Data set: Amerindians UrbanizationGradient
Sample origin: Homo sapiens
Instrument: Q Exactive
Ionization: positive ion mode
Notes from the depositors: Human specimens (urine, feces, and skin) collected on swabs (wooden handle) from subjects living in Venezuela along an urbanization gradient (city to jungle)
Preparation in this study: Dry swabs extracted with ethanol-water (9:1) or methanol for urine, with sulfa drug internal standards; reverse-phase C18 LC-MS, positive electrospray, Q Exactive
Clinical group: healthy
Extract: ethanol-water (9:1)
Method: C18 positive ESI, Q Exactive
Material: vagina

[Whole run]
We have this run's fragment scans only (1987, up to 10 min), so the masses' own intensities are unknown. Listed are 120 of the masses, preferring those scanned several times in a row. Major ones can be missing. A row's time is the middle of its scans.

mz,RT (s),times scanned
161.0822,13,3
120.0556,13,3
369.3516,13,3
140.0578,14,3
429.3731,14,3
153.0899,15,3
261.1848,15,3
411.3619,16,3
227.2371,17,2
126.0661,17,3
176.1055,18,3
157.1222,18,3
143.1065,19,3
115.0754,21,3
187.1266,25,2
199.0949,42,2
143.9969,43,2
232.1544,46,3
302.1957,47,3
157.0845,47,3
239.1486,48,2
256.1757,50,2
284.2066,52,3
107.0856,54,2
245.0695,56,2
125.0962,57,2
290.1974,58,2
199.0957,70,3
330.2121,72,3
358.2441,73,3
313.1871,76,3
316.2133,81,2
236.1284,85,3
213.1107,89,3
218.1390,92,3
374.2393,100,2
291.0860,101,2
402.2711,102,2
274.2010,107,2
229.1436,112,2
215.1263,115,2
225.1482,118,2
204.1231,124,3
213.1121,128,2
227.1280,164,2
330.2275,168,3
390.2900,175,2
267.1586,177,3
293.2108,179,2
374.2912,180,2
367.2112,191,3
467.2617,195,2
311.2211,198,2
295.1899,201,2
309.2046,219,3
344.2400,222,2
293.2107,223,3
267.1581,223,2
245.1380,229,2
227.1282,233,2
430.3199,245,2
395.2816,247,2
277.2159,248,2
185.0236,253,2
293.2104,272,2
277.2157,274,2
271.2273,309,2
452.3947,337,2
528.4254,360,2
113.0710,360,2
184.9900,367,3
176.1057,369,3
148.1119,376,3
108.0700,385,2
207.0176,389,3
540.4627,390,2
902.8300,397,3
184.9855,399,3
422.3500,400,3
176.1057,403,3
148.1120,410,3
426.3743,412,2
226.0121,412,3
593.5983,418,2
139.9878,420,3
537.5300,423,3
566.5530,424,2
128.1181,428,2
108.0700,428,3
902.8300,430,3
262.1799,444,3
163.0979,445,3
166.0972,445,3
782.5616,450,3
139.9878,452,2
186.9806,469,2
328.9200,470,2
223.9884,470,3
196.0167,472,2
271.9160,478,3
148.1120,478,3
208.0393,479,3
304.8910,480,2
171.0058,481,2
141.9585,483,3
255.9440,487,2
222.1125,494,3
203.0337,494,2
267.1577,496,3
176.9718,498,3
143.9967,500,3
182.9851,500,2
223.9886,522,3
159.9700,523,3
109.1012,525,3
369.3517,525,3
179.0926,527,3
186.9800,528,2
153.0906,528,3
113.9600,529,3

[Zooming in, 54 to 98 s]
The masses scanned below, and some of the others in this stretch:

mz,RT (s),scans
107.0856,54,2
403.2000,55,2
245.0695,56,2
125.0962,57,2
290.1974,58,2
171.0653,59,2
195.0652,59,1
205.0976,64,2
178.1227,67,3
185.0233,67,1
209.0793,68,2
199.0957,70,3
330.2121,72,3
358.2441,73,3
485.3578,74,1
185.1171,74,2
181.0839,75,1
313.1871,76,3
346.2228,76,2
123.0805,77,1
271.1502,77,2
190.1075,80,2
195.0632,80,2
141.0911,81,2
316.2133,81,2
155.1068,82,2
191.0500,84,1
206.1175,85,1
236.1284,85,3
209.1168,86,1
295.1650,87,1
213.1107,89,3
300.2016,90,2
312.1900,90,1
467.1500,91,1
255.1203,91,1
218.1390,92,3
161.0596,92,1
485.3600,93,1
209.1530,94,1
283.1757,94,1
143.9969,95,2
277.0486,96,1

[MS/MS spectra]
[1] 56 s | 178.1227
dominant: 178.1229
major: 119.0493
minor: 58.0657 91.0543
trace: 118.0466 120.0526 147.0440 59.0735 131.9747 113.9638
The ion is C11H16NO+. Class: Benzene and substituted derivatives.
Peaks:
- 58.0657 C3H8N+
- 91.0543 C7H7+
- 119.0493 C8H7O+
- 178.1229 precursor
Possible structures for C11H16NO [M]+ (probability):
- (3-formylphenyl)methyl-trimethylazanium, C[N+](C)(C)Cc1cccc(C=O)c1, p=0.31
- (2-formylphenyl)methyl-trimethylazanium, C[N+](C)(C)Cc1ccccc1C=O, p=0.27
- trimethyl(phenacyl)azanium, C[N+](C)(C)CC(=O)c1ccccc1, p=0.16
- (4-formylphenyl)methyl-trimethylazanium, C[N+](C)(C)Cc1ccc(C=O)cc1, p=0.04
- other, p=0.22

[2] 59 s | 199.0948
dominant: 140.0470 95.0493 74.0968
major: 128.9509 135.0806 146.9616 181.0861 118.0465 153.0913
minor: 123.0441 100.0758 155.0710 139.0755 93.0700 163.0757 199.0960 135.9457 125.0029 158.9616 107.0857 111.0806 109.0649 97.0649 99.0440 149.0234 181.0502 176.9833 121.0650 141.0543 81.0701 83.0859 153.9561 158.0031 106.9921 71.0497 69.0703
Low-mass fragments fit 155.0710 C8H11O3+, 107.0857 C8H11+, 93.0700 C7H9+, 83.0859 C6H11+, 81.0701 C6H9+, 71.0497 C4H7O+, 69.0703 C5H9+.

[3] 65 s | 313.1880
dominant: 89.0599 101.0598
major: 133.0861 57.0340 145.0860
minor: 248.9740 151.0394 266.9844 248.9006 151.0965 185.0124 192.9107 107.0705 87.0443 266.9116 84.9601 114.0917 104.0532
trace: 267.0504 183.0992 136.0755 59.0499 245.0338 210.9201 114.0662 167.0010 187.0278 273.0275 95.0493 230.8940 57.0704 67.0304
Likely formula C13H28O8 ([M+H]+, ion C13H29O8+). Class: Glycerolipids.
Peaks:
- 57.0340 C3H5O+
- 59.0499 C3H7O+
- 87.0443 C4H7O2+
- 89.0599 C4H9O2+
- 101.0598 C5H9O2+
- 107.0705 C4H11O3+
- 145.0860 C7H13O3+
- 151.0394 C8H7O3+
- 151.0965 C6H15O4+
Possible structures for C13H28O8 [M+H]+ (probability):
- OCCOCCOCCOCC(O)COCCOCCO (in silico), p=0.13
- OCCOCCOCCOCC(CO)OCCOCCO, p=0.08
- OCCOCCOCC(COCCO)OCCOCCO, p=0.04
- pentaerythritol ethoxylate (3/4 EO/OH), OCCOCC(COCCO)(COCCO)COCCO, p=0.03
- other, p=0.72

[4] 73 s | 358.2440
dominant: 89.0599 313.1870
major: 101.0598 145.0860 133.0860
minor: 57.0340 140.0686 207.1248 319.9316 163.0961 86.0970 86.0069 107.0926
Likely formula C15H32O8 ([M+NH4]+, ion C15H36NO8+).
Peaks:
- 57.0340 C3H5O+
- 89.0599 C4H9O2+
- 101.0598 C5H9O2+
- 145.0860 C7H13O3+
- 163.0961 C7H15O4+
- 313.1870 C13H29O8+

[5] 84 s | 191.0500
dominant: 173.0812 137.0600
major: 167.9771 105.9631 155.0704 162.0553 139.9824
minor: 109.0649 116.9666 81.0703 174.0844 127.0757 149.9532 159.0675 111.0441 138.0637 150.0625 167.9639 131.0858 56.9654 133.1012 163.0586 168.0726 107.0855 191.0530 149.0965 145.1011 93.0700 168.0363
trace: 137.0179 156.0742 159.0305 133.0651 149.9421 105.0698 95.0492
Not annotated.

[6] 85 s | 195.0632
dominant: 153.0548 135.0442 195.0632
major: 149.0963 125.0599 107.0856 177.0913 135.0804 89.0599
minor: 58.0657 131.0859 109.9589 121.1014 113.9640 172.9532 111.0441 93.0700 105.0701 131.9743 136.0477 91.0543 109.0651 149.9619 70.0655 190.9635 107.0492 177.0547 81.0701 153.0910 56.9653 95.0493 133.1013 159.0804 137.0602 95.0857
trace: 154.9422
Likely formula C8H12O4 ([M+Na]+, ion C8H12NaO4+). Another ion of the same compound would help confirm this.
Peaks:
- 81.0701 C6H9+
- 89.0599 C4H9O2+
- 91.0543 C7H7+
- 93.0700 C7H9+
- 95.0493 C6H7O+
- 107.0492 C7H7O+
- 109.0651 C7H9O+
- 111.0441 C6H7O2+
- 125.0599 C7H9O2+
- 135.0442 C8H7O2+
- 137.0602 C8H9O2+
- 153.0548 C8H9O3+
- 195.0632 precursor

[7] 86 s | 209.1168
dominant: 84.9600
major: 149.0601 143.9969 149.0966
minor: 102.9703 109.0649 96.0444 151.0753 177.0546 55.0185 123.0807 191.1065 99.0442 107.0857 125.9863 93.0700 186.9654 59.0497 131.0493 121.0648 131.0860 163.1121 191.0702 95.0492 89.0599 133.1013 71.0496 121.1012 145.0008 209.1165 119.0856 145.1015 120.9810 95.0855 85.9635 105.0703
Ion formula probably C12H17O3+.
Peaks:
- 55.0185 C3H3O+
- 59.0497 C3H7O+
- 71.0496 C4H7O+
- 93.0700 C7H9+
- 95.0492 C6H7O+
- 95.0855 C7H11+
- 99.0442 C5H7O2+
- 105.0703 C8H9+
- 107.0857 C8H11+
- 109.0649 C7H9O+
- 119.0856 C9H11+
- 121.0648 C8H9O+
- 123.0807 C8H11O+
- 131.0493 C9H7O+
- 131.0860 C10H11+
- 145.1015 C11H13+
- 149.0601 C9H9O2+
- 149.0966 C10H13O+
- 151.0753 C9H11O2+
- 163.1121 C11H15O+
- 191.1065 C12H15O2+
- 209.1165 precursor

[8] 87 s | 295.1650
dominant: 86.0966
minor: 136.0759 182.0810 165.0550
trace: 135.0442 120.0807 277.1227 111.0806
Tentatively H-Leu-Tyr-OH, CC(C)CC(N)C(=O)NC(Cc1ccc(O)cc1)C(=O)O or a related isomer (C15H22N2O4, [M+H]+). Class: Carboxylic acids and derivatives.
Peaks:
- 86.0966 C5H12N+
- 136.0759 C8H10NO+
- 165.0550 C9H9O3+
- 182.0810 C9H12NO3+

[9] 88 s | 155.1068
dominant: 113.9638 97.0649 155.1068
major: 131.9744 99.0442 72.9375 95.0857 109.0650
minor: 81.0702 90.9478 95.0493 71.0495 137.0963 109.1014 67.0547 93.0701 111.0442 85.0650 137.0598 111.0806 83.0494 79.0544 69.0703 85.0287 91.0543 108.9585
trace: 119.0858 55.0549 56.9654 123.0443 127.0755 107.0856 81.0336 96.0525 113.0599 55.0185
The ion is C9H15O2+. May be an in-source fragment.
Peaks:
- 55.0549 C4H7+
- 67.0547 C5H7+
- 69.0703 C5H9+
- 71.0495 C4H7O+
- 79.0544 C6H7+
- 81.0702 C6H9+
- 83.0494 C5H7O+
- 85.0287 C4H5O2+
- 85.0650 C5H9O+
- 91.0543 C7H7+
- 93.0701 C7H9+
- 95.0493 C6H7O+
- 95.0857 C7H11+
- 97.0649 C6H9O+
- 99.0442 C5H7O2+
- 107.0856 C8H11+
- 109.0650 C7H9O+
- 109.1014 C8H13+
- 111.0442 C6H7O2+
- 111.0806 C7H11O+
- 119.0858 C9H11+
- 127.0755 C7H11O2+
- 137.0963 C9H13O+
- 155.1068 precursor

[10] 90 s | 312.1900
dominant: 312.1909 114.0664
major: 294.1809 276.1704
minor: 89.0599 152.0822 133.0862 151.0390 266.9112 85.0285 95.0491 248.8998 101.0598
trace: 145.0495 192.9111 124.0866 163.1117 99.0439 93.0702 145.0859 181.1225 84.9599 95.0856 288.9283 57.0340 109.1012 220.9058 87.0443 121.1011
Losses from the precursor: H2O to 294.1809, 2 H2O to 276.1704. Candidate ion formulas, none certain: C15H26N3O4+ 0.78. The first would be C15H25N3O4 as [M+H]+. Under C15H26N3O4+: peaks explained: 294.1809 C15H24N3O3+, 276.1704 C15H22N3O2+, 163.1117 C11H15O+, 152.0822 C7H10N3O+, 151.0390 C8H7O3+, 145.0495 C6H9O4+, 124.0866 C6H10N3+, 114.0664 C4H8N3O+, 101.0598 C5H9O2+, 99.0439 C5H7O2+, 95.0491 C6H7O+, 85.0285 C4H5O2+.

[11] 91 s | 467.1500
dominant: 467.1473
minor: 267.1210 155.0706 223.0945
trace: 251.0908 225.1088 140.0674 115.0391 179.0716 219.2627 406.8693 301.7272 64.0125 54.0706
Low-mass fragments fit 155.0706 C8H11O3+, 115.0391 C5H7O3+.

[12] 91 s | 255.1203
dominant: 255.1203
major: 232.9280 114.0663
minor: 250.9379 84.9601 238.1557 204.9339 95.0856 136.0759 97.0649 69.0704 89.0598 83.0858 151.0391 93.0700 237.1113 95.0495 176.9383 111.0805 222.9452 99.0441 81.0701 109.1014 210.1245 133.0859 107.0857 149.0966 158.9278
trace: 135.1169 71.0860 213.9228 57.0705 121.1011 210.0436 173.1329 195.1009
Ion formula probably C11H20NaO5+. A better scan would help confirm this.

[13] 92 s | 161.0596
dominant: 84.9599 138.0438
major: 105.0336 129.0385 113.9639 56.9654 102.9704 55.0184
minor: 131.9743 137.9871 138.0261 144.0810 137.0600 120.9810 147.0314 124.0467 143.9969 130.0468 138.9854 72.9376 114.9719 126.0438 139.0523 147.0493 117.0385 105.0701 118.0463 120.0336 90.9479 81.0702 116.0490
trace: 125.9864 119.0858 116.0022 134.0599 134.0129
Ion formula probably C10H9O2+. Another ion of the same compound would help confirm this. Much of the strong signal is not assigned to this ion.

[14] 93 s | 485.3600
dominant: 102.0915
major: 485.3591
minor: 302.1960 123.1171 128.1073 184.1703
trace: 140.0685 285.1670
Likely CC1(C)CC(OC(=O)CCC(=O)OC2CC(C)(C)N(CCO)C(C)(C)C2)CC(C)(C)N1CCO (C26H48N2O6, [M+H]+). Class: Piperidines.
Peaks:
- 102.0915 C5H12NO+
- 123.1171 C9H15+
- 128.1073 C7H14NO+
- 184.1703 C11H22NO+ (*C1CC(C)(C)N(CCO)C(C)(C)C1)
- 302.1960 C15H28NO5+ (*OC(=O)CCC(=O)OC1CC(C)(C)N(CCO)C(C)(C)C1)
- 485.3591 precursor
Possible structures for C26H48N2O6 [M+H]+ (probability):
- CC1(C)CC(OC(=O)CCC(=O)OC2CC(C)(C)N(CCO)C(C)(C)C2)CC(C)(C)N1CCO, p=0.72
- CCON1C(C)(C)CC(OC(=O)CCC(=O)OC2CC(C)(C)N(OCC)C(C)(C)C2)CC1(C)C, p=0.04
- other, p=0.24

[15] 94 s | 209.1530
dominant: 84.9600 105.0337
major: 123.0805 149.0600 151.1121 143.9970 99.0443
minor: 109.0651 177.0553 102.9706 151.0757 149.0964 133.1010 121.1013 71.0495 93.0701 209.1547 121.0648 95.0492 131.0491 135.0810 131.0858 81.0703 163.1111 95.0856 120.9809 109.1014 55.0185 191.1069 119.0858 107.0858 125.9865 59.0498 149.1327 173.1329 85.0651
Likely formula C13H20O2 ([M+H]+, ion C13H21O2+).
Peaks:
- 55.0185 C3H3O+
- 59.0498 C3H7O+
- 71.0495 C4H7O+
- 81.0703 C6H9+
- 85.0651 C5H9O+
- 93.0701 C7H9+
- 95.0492 C6H7O+
- 95.0856 C7H11+
- 99.0443 C5H7O2+
- 105.0337 C7H5O+
- 107.0858 C8H11+
- 109.0651 C7H9O+
- 109.1014 C8H13+
- 119.0858 C9H11+
- 121.0648 C8H9O+
- 123.0805 C8H11O+
- 131.0858 C10H11+
- 135.0810 C9H11O+
- 149.0964 C10H13O+
- 149.1327 C11H17+
- 151.0757 C9H11O2+
- 151.1121 C10H15O+
- 163.1111 C11H15O+
- 173.1329 C13H17+
- 209.1547 precursor

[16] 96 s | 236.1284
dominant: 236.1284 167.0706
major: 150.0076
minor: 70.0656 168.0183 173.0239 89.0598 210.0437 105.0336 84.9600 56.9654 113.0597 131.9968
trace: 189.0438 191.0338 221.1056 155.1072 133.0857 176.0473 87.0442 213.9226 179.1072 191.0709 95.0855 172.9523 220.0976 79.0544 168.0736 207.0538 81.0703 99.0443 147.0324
Ion formula probably C13H18NO3+. A better scan would help confirm this.
Peaks:
- 70.0656 C4H8N+
- 105.0336 C7H5O+
- 113.0597 C6H9O2+
- 155.1072 C9H15O2+
- 167.0706 C9H11O3+
- 236.1284 precursor

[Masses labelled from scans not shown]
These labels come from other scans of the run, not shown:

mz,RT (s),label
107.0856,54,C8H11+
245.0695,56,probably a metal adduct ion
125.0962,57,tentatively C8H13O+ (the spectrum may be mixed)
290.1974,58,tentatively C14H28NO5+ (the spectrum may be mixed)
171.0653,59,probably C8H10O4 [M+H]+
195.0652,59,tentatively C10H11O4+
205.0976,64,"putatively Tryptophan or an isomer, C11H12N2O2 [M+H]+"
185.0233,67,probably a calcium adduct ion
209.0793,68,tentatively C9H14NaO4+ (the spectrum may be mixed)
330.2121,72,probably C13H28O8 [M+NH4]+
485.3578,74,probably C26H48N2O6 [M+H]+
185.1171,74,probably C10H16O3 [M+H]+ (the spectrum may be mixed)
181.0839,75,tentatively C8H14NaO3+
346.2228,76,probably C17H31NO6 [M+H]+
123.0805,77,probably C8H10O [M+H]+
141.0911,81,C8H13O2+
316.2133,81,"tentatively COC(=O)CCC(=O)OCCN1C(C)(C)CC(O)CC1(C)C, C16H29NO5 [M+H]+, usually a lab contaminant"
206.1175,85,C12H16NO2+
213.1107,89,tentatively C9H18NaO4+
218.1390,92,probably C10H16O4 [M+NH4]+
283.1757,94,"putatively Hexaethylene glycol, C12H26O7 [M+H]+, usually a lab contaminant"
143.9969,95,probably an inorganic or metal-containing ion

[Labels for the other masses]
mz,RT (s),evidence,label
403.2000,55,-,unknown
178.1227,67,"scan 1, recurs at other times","C11H16NO+ (perhaps background, or a peak's tail)"
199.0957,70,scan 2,unknown
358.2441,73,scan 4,probably C15H32O8 [M+NH4]+
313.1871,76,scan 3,probably C13H28O8 [M+H]+
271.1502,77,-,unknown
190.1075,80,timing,probably [M+NH4]+ of the molecule that gives 195.0632 (C8H12O4)
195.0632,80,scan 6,probably C8H12O4 [M+Na]+
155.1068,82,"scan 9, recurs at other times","C9H15O2+ (perhaps background, or a peak's tail)"
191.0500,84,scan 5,unknown
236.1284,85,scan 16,tentatively C13H18NO3+
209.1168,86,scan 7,tentatively C12H17O3+
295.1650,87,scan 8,"tentatively H-Leu-Tyr-OH or an isomer, C15H22N2O4 [M+H]+"
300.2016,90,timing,"probably [M+NH4]+ of the molecule that gives 283.1757 (putatively Hexaethylene glycol), usually a lab contaminant"
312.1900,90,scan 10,unknown
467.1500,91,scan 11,unknown
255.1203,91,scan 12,tentatively C11H20NaO5+
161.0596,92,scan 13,tentatively C10H9O2+ (the spectrum may be mixed)
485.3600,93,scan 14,"likely CC1(C)CC(OC(=O)CCC(=O)OC2CC(C)(C)N(CCO)C(C)(C)C2)CC(C)(C)N1CCO, C26H48N2O6 [M+H]+, usually a lab contaminant"
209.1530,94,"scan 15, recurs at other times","probably C13H20O2 [M+H]+ (perhaps background, or a peak's tail)"
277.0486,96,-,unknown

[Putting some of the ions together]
- At 80 s, 2 masses probably come from one molecule, C8H12O4: 195.0632 [M+Na]+ and 190.1075 [M+NH4]+.
- At 94 s, 2 masses probably come from one molecule, putatively Hexaethylene glycol (C12H26O7), usually a lab contaminant: 283.1757 [M+H]+ and 300.2016 [M+NH4]+.